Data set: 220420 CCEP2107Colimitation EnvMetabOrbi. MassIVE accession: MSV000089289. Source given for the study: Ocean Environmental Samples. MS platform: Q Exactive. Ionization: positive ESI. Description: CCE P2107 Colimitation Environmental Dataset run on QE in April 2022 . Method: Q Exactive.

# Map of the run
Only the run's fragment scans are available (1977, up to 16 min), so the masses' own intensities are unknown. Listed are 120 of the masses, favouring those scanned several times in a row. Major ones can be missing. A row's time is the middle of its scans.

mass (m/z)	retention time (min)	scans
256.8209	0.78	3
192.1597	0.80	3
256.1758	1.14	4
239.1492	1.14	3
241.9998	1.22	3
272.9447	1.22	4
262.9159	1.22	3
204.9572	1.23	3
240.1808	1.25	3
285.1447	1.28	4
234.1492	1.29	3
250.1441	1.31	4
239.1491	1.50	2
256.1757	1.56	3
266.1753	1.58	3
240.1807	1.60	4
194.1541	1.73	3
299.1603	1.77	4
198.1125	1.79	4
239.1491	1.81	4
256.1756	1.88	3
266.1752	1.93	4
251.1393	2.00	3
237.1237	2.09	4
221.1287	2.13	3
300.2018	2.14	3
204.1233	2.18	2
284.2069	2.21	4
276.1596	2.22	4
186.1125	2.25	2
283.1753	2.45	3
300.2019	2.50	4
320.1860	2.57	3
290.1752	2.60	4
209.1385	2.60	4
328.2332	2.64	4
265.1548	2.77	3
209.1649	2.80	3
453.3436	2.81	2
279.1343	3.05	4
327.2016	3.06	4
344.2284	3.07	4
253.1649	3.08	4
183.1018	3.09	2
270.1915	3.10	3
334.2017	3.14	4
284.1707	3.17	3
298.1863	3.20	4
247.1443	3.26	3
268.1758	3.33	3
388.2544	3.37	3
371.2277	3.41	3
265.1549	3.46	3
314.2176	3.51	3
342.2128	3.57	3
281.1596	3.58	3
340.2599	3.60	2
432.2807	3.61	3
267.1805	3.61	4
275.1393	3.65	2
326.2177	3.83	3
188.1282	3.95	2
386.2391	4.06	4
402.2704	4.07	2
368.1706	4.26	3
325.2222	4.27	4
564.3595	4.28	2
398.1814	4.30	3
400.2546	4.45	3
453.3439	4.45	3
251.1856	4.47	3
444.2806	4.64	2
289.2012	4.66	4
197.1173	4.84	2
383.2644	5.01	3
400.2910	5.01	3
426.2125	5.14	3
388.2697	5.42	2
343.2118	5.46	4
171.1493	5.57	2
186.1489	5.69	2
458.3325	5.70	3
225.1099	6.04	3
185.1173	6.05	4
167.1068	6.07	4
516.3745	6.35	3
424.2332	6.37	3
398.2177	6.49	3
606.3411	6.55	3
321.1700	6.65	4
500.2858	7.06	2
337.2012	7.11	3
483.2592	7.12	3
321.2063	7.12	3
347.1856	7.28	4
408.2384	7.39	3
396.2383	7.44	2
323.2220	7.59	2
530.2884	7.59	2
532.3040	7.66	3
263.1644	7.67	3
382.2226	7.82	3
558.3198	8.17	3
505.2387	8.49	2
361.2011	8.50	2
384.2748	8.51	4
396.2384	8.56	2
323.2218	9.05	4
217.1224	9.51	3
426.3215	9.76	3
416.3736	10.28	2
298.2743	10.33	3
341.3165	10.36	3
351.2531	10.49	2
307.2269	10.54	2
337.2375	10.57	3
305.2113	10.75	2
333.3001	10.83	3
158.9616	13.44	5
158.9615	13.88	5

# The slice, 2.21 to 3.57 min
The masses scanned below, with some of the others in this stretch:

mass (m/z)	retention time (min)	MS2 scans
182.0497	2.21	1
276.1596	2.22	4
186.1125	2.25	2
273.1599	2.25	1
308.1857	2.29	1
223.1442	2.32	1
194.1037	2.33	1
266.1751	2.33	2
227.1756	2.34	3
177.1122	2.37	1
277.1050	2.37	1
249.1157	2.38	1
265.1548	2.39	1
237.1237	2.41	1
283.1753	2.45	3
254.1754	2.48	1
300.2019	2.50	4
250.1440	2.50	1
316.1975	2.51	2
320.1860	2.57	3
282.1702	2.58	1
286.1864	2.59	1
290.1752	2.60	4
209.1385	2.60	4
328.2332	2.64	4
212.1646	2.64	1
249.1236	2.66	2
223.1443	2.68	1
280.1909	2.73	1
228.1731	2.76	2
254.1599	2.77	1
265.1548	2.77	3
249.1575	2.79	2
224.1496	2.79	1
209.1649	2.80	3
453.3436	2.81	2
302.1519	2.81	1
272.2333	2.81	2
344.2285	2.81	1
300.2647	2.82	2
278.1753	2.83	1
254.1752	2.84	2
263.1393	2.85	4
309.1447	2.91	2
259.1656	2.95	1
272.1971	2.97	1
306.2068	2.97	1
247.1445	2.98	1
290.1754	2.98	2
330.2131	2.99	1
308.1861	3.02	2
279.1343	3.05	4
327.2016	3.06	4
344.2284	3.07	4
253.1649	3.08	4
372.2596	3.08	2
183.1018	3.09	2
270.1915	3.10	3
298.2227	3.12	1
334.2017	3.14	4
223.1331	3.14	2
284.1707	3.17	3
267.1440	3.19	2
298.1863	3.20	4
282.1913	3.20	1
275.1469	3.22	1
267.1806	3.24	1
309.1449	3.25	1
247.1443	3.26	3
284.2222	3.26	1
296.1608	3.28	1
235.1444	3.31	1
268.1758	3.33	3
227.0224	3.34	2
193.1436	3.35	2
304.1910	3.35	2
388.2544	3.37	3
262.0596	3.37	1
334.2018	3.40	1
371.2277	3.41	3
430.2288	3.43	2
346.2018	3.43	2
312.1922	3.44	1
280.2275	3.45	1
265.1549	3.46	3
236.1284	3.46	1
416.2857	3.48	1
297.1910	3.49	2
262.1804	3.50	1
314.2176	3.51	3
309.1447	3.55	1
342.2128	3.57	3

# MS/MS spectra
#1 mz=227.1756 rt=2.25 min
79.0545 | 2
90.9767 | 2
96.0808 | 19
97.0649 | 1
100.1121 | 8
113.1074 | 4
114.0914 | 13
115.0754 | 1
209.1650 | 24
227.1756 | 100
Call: Ion formula C12H23N2O2+; adduct and structure open.

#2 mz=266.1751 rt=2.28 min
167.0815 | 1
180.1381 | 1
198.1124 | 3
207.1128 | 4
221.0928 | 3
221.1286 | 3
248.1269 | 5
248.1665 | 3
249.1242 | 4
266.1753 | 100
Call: Losses from the precursor: C5H8 to 198.1124. Tentative composition C15H24NO3+. A better scan would help confirm this.

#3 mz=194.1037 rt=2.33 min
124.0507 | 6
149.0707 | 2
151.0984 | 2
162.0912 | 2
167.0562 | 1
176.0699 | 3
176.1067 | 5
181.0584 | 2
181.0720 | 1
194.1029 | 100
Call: Losses from the precursor: HNCO to 151.0984. C8H12N5O+; most likely C8H11N5O as [M+H]+. No structure assigned.

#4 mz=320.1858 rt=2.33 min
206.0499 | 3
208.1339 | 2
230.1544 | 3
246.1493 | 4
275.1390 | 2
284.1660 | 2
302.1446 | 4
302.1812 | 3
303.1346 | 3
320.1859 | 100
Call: Assigned product ions: 246.1493 C15H20NO2+, 230.1544 C15H20NO+, 208.1339 C12H18NO2+. C18H26NO4+; most likely C18H25NO4 as [M+H]+. No structure assigned.

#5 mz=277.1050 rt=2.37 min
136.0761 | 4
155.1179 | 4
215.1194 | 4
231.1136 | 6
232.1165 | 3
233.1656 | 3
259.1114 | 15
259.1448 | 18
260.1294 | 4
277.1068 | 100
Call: Fragments with one fitting formula: 155.1179 C8H15N2O+, 136.0761 C8H10NO+. No formula scored well. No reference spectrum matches.

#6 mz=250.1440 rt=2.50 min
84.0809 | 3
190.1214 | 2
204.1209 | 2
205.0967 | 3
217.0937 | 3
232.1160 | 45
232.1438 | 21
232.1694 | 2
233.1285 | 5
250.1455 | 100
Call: Tentative composition C14H20NO3+. A better scan would help confirm this.

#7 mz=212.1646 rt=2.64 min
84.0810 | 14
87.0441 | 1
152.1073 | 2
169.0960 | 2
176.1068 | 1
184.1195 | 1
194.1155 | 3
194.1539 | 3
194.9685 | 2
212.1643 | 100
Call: Losses from the precursor: H2O to 194.1539. Fragments: 194.1539 C12H20NO+, 152.1073 C9H14NO+, 87.0441 C4H7O2+, 84.0810 C5H10N+. C12H22NO2+; most likely C12H21NO2 as [M+H]+. No structure assigned.

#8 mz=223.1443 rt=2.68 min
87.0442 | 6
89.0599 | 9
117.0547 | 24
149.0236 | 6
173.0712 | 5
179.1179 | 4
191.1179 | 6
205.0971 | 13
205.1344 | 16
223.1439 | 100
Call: Losses from the precursor: H2O to 205.1344, CH4O to 191.1179. Tentative composition C12H19N2O2+.

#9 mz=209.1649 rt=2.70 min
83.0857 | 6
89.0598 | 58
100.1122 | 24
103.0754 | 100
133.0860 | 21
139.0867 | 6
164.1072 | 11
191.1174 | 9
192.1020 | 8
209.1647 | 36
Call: Losses from the precursor: C2H7N to 164.1072. Ion formula C12H21N2O+; adduct and structure open. A better scan would help confirm this. Much of the strong signal is not assigned to this ion.

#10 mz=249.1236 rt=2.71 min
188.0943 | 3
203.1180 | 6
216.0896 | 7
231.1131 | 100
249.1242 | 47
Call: Losses from the precursor: H2O to 231.1131. Assigned ions: 231.1131 C13H15N2O2+, 203.1180 C12H15N2O+. C13H17N2O3+; most likely C13H16N2O3 as [M+H]+. No structure assigned.
Candidates for C13H16N2O3 [M+H]+, with the chance of each:
0.07 CC1=C(N2CC2)C(=O)C(CCO)=C(N2CC2)C1=O
0.07 Cc1c(CO)c2c(n1C)C(=O)C=C(N(C)C)C2=O
0.86 something else

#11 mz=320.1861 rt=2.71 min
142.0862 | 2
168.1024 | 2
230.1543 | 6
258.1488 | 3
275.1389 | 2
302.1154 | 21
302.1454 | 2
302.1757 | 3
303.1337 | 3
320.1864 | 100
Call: Losses from the precursor: H2O to 302.1757. Ion formula C18H26NO4+; adduct and structure open. A better scan would help confirm this.

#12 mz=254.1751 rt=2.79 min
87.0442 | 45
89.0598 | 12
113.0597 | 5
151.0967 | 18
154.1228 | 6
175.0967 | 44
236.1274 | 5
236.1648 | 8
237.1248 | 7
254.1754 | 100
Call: Losses from the precursor: H2O to 236.1648. Ion formula C14H24NO3+; adduct and structure open. A better scan would help confirm this.

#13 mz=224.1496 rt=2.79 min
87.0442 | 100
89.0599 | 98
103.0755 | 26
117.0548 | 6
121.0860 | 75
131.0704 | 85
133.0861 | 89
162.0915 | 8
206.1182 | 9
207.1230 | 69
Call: Assigned ions: 133.0861 C6H13O3+, 131.0704 C6H11O3+, 89.0599 C4H9O2+, 87.0442 C4H7O2+. Ion formula C9H22NO5+; adduct and structure open.

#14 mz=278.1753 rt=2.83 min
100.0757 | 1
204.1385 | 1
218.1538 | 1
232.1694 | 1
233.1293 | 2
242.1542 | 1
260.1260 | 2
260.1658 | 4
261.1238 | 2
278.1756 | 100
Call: Losses from the precursor: H2O to 260.1658, 2 H2O to 242.1542, CH2O2 to 232.1694, C2H4O2 to 218.1538. C16H24NO3+; most likely C16H23NO3 as [M+H]+. No structure assigned.
Candidates for C16H23NO3 [M+H]+, with the chance of each:
0.06 O=C1CC2CC3CC14C(O)CCN1CCCC24C1(O)C3
0.05 Neohuperzinine, CC1CC2C(=O)C(O)C3=CCCN4CCCC32C4(O)C1
0.04 CC1CC2CC(=O)C3CCCN4C(=O)CCC23C4(O)C1
0.85 something else

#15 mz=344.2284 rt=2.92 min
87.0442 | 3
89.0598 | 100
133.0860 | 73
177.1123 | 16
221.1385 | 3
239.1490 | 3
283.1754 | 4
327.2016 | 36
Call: [M+NH4]+ of C14H30O8: heptaethylene glycol, OCCOCCOCCOCCOCCOCCOCCO. Likely class: Organooxygen compounds.
Candidates for C14H30O8 [M+NH4]+, with the chance of each:
0.96 heptaethylene glycol, OCCOCCOCCOCCOCCOCCOCCO
0.04 something else

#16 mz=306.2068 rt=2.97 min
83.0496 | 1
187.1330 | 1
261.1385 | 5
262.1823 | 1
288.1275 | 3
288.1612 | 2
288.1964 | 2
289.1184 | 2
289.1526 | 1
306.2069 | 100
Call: Losses from the precursor: H2O to 288.1964. Fragments with one fitting formula: 83.0496 C5H7O+. No formula scored well. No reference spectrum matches.

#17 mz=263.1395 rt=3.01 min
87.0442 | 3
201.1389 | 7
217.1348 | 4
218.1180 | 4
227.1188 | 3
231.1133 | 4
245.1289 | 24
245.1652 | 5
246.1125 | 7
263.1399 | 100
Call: Losses from the precursor: NH3 to 246.1125, H2O to 245.1289, CH4O to 231.1133, CH2O2 to 217.1348. Ion formula C14H19N2O3+; adduct and structure open. A better scan would help confirm this.

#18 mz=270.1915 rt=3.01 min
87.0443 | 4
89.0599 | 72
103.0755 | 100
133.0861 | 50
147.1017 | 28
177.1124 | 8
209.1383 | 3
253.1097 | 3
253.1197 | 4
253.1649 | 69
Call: Fragment formulas: 253.1649 C11H25O6+, 177.1124 C8H17O4+, 147.1017 C7H15O3+, 133.0861 C6H13O3+, 103.0755 C5H11O2+, 89.0599 C4H9O2+. [M+NH4]+ of C11H24O6: 2,5,8,11,14-Pentaoxahexadecan-16-ol, COCCOCCOCCOCCOCCO. Likely class: Organooxygen compounds.
Candidates for C11H24O6 [M+NH4]+, with the chance of each:
0.95 2,5,8,11,14-Pentaoxahexadecan-16-ol, COCCOCCOCCOCCOCCO
0.05 something else

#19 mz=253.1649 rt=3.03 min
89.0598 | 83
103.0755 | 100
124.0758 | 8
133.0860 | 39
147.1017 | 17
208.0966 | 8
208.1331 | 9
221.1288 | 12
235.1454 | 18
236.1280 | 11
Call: Appears at about the same time as scan 18, and together they fit one molecule, C11H24O6, as [M+NH4]+ there and [M+H]+ here. Going by this scan only: Fragments with one fitting formula: 147.1017 C7H15O3+, 133.0860 C6H13O3+, 124.0758 C7H10NO+, 103.0755 C5H11O2+, 89.0598 C4H9O2+. Formula candidates: C11H25O6+, score 0.50. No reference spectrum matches.

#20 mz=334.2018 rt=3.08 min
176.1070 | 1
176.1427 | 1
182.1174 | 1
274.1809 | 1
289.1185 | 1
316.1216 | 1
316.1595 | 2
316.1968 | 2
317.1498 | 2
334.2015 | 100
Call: Losses from the precursor: C2H4O2 to 274.1809. Tentative composition C19H28NO4+.
Candidates for C19H27NO4 [M+H]+, with the chance of each:
0.23 Drotebanol, COc1ccc2c(c1OC)C13CCN(C)C(C2)C1(O)CCC(O)C3
0.04 Methiosetin, CC(O)C1C(=O)C(=C(O)C2C(C)C=CC3CCCCC32)C(=O)N1C
0.73 something else

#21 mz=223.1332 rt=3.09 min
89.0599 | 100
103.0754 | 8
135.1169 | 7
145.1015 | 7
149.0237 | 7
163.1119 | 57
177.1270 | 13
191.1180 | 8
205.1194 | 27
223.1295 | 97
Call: Losses from the precursor: CH2O2 to 177.1270, C2H4O2 to 163.1119. Fragments with one fitting formula: 163.1119 C11H15O+, 145.1015 C11H13+, 135.1169 C10H15+, 103.0754 C5H11O2+, 89.0599 C4H9O2+. Formula candidates: C13H19O3+, score 0.88. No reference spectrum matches.

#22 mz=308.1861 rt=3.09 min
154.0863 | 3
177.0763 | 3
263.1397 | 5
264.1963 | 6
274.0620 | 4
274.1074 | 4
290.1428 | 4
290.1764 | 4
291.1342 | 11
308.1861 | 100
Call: Losses from the precursor: H2O to 290.1764, CO2 to 264.1963. Ion formula C17H26NO4+; adduct and structure open. Another ion of the same compound would help confirm this.

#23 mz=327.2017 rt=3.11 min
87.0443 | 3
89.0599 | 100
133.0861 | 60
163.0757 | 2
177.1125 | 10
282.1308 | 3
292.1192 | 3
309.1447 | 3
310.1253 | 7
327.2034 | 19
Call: Appears at about the same time as scan 15, and the two masses fit one molecule, C14H30O8, as [M+NH4]+ there and [M+H]+ here. Tentatively heptaethylene glycol, OCCOCCOCCOCCOCCOCCOCCO or a related isomer (C14H30O8, [M+H]+).
Candidates for C14H30O8 [M+H]+, with the chance of each:
0.14 heptaethylene glycol, OCCOCCOCCOCCOCCOCCOCCO
0.86 something else

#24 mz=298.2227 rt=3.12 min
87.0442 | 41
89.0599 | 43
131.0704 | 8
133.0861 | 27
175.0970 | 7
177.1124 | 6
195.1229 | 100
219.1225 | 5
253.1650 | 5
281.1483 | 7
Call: Tentative composition C13H32NO6+.

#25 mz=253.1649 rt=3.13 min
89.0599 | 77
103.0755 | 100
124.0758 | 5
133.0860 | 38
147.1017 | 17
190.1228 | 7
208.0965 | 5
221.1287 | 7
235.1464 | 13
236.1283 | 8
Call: Elutes with scan 18, and the two masses fit one molecule, C11H24O6, as [M+NH4]+ there and [M+H]+ here. Without that clue: Fragments with one fitting formula: 147.1017 C7H15O3+, 133.0860 C6H13O3+, 103.0755 C5H11O2+, 89.0599 C4H9O2+. Formula candidates: C11H25O6+, score 0.53. The first would be C11H24O6 as [M+H]+. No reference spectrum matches.

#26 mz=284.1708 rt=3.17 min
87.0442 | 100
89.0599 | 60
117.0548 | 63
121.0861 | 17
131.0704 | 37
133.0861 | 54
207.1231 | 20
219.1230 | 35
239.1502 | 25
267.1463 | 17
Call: Losses from the precursor: CH3NO to 239.1502. Formula candidates: C11H26NO7+, score 0.85. The first would be C11H22O7 as [M+NH4]+. Assuming C11H26NO7+: fragments: 133.0861 C6H13O3+, 117.0548 C5H9O3+, 89.0599 C4H9O2+, 87.0442 C4H7O2+. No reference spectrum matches.

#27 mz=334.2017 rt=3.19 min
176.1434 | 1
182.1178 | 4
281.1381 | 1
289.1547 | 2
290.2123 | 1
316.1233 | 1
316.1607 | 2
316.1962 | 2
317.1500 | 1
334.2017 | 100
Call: Losses from the precursor: CO2 to 290.2123. Tentative composition C19H28NO4+. A better scan would help confirm this.

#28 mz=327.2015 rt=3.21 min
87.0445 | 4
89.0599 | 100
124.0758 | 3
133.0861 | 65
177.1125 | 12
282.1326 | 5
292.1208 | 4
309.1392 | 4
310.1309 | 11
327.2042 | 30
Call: This mass peaks at the same time as that of scan 15, and the two masses fit one molecule, C14H30O8, as [M+NH4]+ there and [M+H]+ here. Tentatively heptaethylene glycol, OCCOCCOCCOCCOCCOCCOCCO or a related isomer (C14H30O8, [M+H]+).
Candidates for C14H30O8 [M+H]+, with the chance of each:
0.13 heptaethylene glycol, OCCOCCOCCOCCOCCOCCOCCO
0.87 something else

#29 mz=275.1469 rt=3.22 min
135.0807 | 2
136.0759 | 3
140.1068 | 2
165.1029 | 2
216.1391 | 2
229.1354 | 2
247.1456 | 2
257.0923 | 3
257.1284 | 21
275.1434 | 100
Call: Fragments with one fitting formula: 165.1029 C9H13N2O+, 140.1068 C8H14NO+, 136.0759 C8H10NO+, 135.0807 C9H11O+. No formula scored well. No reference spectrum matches.

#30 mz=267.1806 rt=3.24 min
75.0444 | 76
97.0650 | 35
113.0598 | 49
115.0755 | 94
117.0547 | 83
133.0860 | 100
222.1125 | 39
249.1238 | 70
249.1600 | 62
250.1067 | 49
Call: Fragments with one fitting formula: 133.0860 C6H13O3+, 75.0444 C3H7O2+. No formula scored well. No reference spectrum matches.

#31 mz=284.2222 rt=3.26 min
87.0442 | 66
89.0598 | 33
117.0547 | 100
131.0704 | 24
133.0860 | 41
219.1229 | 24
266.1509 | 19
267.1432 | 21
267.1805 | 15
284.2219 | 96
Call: Tentative composition C16H30NO3+.

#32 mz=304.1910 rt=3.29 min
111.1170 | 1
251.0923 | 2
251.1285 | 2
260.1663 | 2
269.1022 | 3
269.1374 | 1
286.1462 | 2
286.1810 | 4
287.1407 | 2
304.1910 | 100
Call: Losses from the precursor: H2O to 286.1810. Tentative composition C18H26NO3+. The call may need more than this one scan.

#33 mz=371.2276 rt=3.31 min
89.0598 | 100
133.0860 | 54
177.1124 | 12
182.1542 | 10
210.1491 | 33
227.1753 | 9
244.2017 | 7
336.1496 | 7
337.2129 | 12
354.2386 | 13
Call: Assigned product ions: 133.0860 C6H13O3+, 89.0598 C4H9O2+. Likely Octaethylene glycol, OCCOCCOCCOCCOCCOCCOCCOCCO or a close isomer (C16H34O9, [M+H]+).
Candidates for C16H34O9 [M+H]+, with the chance of each:
0.37 Octaethylene glycol, OCCOCCOCCOCCOCCOCCOCCOCCO
0.63 something else

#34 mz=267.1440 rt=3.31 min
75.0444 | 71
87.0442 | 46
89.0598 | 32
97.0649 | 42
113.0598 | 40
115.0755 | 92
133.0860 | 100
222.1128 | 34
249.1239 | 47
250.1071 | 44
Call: Assigned ions: 133.0860 C6H13O3+, 115.0755 C6H11O2+, 113.0598 C6H9O2+, 97.0649 C6H9O+, 87.0442 C4H7O2+, 75.0444 C3H7O2+. C11H23O7+; most likely C11H22O7 as [M+H]+. No structure assigned.

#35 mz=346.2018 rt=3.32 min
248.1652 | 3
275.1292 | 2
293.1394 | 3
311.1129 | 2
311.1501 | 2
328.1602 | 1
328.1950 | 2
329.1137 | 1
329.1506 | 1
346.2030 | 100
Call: Tentative composition C20H28NO4+.

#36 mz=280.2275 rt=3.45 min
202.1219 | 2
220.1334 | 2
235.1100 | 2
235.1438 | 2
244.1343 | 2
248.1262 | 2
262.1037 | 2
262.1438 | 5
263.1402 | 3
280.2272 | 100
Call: No formula scored well. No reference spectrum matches.

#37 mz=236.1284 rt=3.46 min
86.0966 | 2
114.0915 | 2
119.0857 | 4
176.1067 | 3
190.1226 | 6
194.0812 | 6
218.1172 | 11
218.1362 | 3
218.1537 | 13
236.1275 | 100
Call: Losses from the precursor: H2O to 218.1172, C3H6 to 194.0812, CH2O2 to 190.1226, C2H4O2 to 176.1067. Ion formula C13H18NO3+; adduct and structure open.

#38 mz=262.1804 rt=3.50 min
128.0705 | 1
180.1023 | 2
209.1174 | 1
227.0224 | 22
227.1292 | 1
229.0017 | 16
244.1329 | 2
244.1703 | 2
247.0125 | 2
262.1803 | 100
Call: Losses from the precursor: H2O to 244.1703. Fragments: 244.1703 C16H22NO+, 180.1023 C10H14NO2+. Tentative composition C16H24NO2+.

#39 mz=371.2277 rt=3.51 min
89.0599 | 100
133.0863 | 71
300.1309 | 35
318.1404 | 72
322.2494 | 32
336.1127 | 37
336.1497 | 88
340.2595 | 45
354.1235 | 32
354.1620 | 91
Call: Tentatively Octaethylene glycol, OCCOCCOCCOCCOCCOCCOCCOCCO (C16H34O9, [M+H]+). A better scan would help confirm this.
Candidates for C16H34O9 [M+H]+, with the chance of each:
0.60 Octaethylene glycol, OCCOCCOCCOCCOCCOCCOCCOCCO
0.40 something else

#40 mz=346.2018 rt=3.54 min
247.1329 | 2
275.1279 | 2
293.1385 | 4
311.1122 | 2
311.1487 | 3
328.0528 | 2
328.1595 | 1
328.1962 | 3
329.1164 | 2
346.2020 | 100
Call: Tentative composition C20H28NO4+. Another ion of the same compound would help confirm this.

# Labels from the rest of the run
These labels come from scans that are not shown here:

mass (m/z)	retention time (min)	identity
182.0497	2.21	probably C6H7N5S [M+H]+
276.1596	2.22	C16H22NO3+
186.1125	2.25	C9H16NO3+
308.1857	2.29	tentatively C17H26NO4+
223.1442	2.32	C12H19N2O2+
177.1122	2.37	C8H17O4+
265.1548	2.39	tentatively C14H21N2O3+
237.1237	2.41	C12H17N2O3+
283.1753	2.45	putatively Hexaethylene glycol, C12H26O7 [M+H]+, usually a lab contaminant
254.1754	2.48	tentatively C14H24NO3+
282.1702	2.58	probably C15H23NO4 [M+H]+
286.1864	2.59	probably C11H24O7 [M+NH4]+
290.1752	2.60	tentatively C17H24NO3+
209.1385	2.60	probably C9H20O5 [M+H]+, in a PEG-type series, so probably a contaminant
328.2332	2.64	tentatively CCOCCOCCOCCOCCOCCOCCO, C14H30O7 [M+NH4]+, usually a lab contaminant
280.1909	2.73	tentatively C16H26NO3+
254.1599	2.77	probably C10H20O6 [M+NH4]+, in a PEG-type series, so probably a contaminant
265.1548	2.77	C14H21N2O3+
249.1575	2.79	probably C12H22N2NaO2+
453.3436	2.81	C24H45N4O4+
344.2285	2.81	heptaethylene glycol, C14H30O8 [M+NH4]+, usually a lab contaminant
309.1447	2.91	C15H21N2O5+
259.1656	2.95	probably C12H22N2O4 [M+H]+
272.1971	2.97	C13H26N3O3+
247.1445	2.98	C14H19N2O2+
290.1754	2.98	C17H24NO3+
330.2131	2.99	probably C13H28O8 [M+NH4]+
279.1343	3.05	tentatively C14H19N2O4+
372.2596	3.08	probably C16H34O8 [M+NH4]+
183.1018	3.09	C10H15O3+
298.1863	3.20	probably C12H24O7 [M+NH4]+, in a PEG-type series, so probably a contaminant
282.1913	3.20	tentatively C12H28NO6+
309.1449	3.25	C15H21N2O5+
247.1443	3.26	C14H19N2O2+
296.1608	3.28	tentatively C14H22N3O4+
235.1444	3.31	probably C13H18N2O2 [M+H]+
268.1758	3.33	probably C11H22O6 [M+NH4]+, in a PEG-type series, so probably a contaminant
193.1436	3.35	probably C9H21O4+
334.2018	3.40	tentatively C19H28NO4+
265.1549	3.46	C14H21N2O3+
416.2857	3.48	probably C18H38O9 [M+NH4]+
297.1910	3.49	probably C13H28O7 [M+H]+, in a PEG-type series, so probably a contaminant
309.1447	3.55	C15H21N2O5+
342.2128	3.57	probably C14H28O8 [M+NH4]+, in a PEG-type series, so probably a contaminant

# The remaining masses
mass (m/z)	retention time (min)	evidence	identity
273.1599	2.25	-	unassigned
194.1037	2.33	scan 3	probably C8H11N5O [M+H]+
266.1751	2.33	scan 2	tentatively C15H24NO3+
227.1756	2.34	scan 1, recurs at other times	C12H23N2O2+ (perhaps background, or a peak's tail)
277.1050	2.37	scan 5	unassigned
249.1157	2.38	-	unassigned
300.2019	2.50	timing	probably [M+NH4]+ of the molecule that gives 283.1753 (putatively Hexaethylene glycol), usually a lab contaminant
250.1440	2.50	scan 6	tentatively C14H20NO3+
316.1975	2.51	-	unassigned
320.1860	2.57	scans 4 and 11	probably C18H25NO4 [M+H]+
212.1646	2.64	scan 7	probably C12H21NO2 [M+H]+
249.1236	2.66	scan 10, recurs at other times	probably C13H16N2O3 [M+H]+ (perhaps background, or a peak's tail)
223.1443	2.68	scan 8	tentatively C12H19N2O2+
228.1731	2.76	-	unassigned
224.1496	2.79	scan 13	C9H22NO5+
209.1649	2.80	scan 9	probably C12H21N2O+ (the spectrum may be mixed)
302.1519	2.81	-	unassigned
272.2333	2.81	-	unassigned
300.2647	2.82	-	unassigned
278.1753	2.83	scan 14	probably C16H23NO3 [M+H]+
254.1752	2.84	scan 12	probably C14H24NO3+
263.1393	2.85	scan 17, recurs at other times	probably C14H19N2O3+ (perhaps background, or a peak's tail)
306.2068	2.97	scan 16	unassigned
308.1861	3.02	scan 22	probably C17H26NO4+
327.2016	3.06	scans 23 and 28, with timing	probably [M+H]+ of the molecule that gives 344.2284 (heptaethylene glycol), usually a lab contaminant
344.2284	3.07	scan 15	heptaethylene glycol, C14H30O8 [M+NH4]+, usually a lab contaminant
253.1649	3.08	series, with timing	probably [M+H]+ of the molecule that gives 270.1915 (2,5,8,11,14-Pentaoxahexadecan-16-ol), usually a lab contaminant
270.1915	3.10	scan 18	2,5,8,11,14-Pentaoxahexadecan-16-ol, C11H24O6 [M+NH4]+, usually a lab contaminant
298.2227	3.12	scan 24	tentatively C13H32NO6+
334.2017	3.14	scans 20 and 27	tentatively C19H28NO4+
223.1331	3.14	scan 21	unassigned
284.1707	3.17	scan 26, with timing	probably [M+NH4]+ of the molecule that gives 267.1440 (C11H22O7)
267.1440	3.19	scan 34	probably C11H22O7 [M+H]+
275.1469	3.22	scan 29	unassigned
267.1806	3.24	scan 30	unassigned
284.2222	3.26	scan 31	tentatively C16H30NO3+
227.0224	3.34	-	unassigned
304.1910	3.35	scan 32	tentatively C18H26NO3+
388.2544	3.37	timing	probably [M+NH4]+ of the molecule that gives 371.2277 (likely Octaethylene glycol or an isomer), usually a lab contaminant
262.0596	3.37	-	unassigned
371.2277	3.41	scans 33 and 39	likely Octaethylene glycol or an isomer, C16H34O9 [M+H]+, usually a lab contaminant
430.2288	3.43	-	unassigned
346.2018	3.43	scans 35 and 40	tentatively C20H28NO4+
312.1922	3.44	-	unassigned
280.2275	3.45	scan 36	unassigned
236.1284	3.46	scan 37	C13H18NO3+
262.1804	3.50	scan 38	tentatively C16H24NO2+
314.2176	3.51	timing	probably [M+NH4]+ of the molecule that gives 297.1910 (C13H28O7), in a PEG-type series, so probably a contaminant

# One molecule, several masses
- At 2.45 min, 2 masses probably come from one molecule, putatively Hexaethylene glycol (C12H26O7), usually a lab contaminant: 283.1753 [M+H]+ and 300.2019 [M+NH4]+.
- At 3.07 min, 2 masses probably come from one molecule, heptaethylene glycol (C14H30O8), usually a lab contaminant: 344.2284 [M+NH4]+ and 327.2016 [M+H]+.
- At 3.10 min, 2 masses probably come from one molecule, 2,5,8,11,14-Pentaoxahexadecan-16-ol (C11H24O6), usually a lab contaminant: 270.1915 [M+NH4]+ and 253.1649 [M+H]+.
- At 3.19 min, 2 masses probably come from one molecule, C11H22O7: 267.1440 [M+H]+ and 284.1707 [M+NH4]+.
- At 3.41 min, 2 masses probably come from one molecule, likely Octaethylene glycol or an isomer (C16H34O9), usually a lab contaminant: 371.2277 [M+H]+ and 388.2544 [M+NH4]+.
- At 3.49 min, 2 masses probably come from one molecule, C13H28O7, in a PEG-type series, so probably a contaminant: 297.1910 [M+H]+ and 314.2176 [M+NH4]+.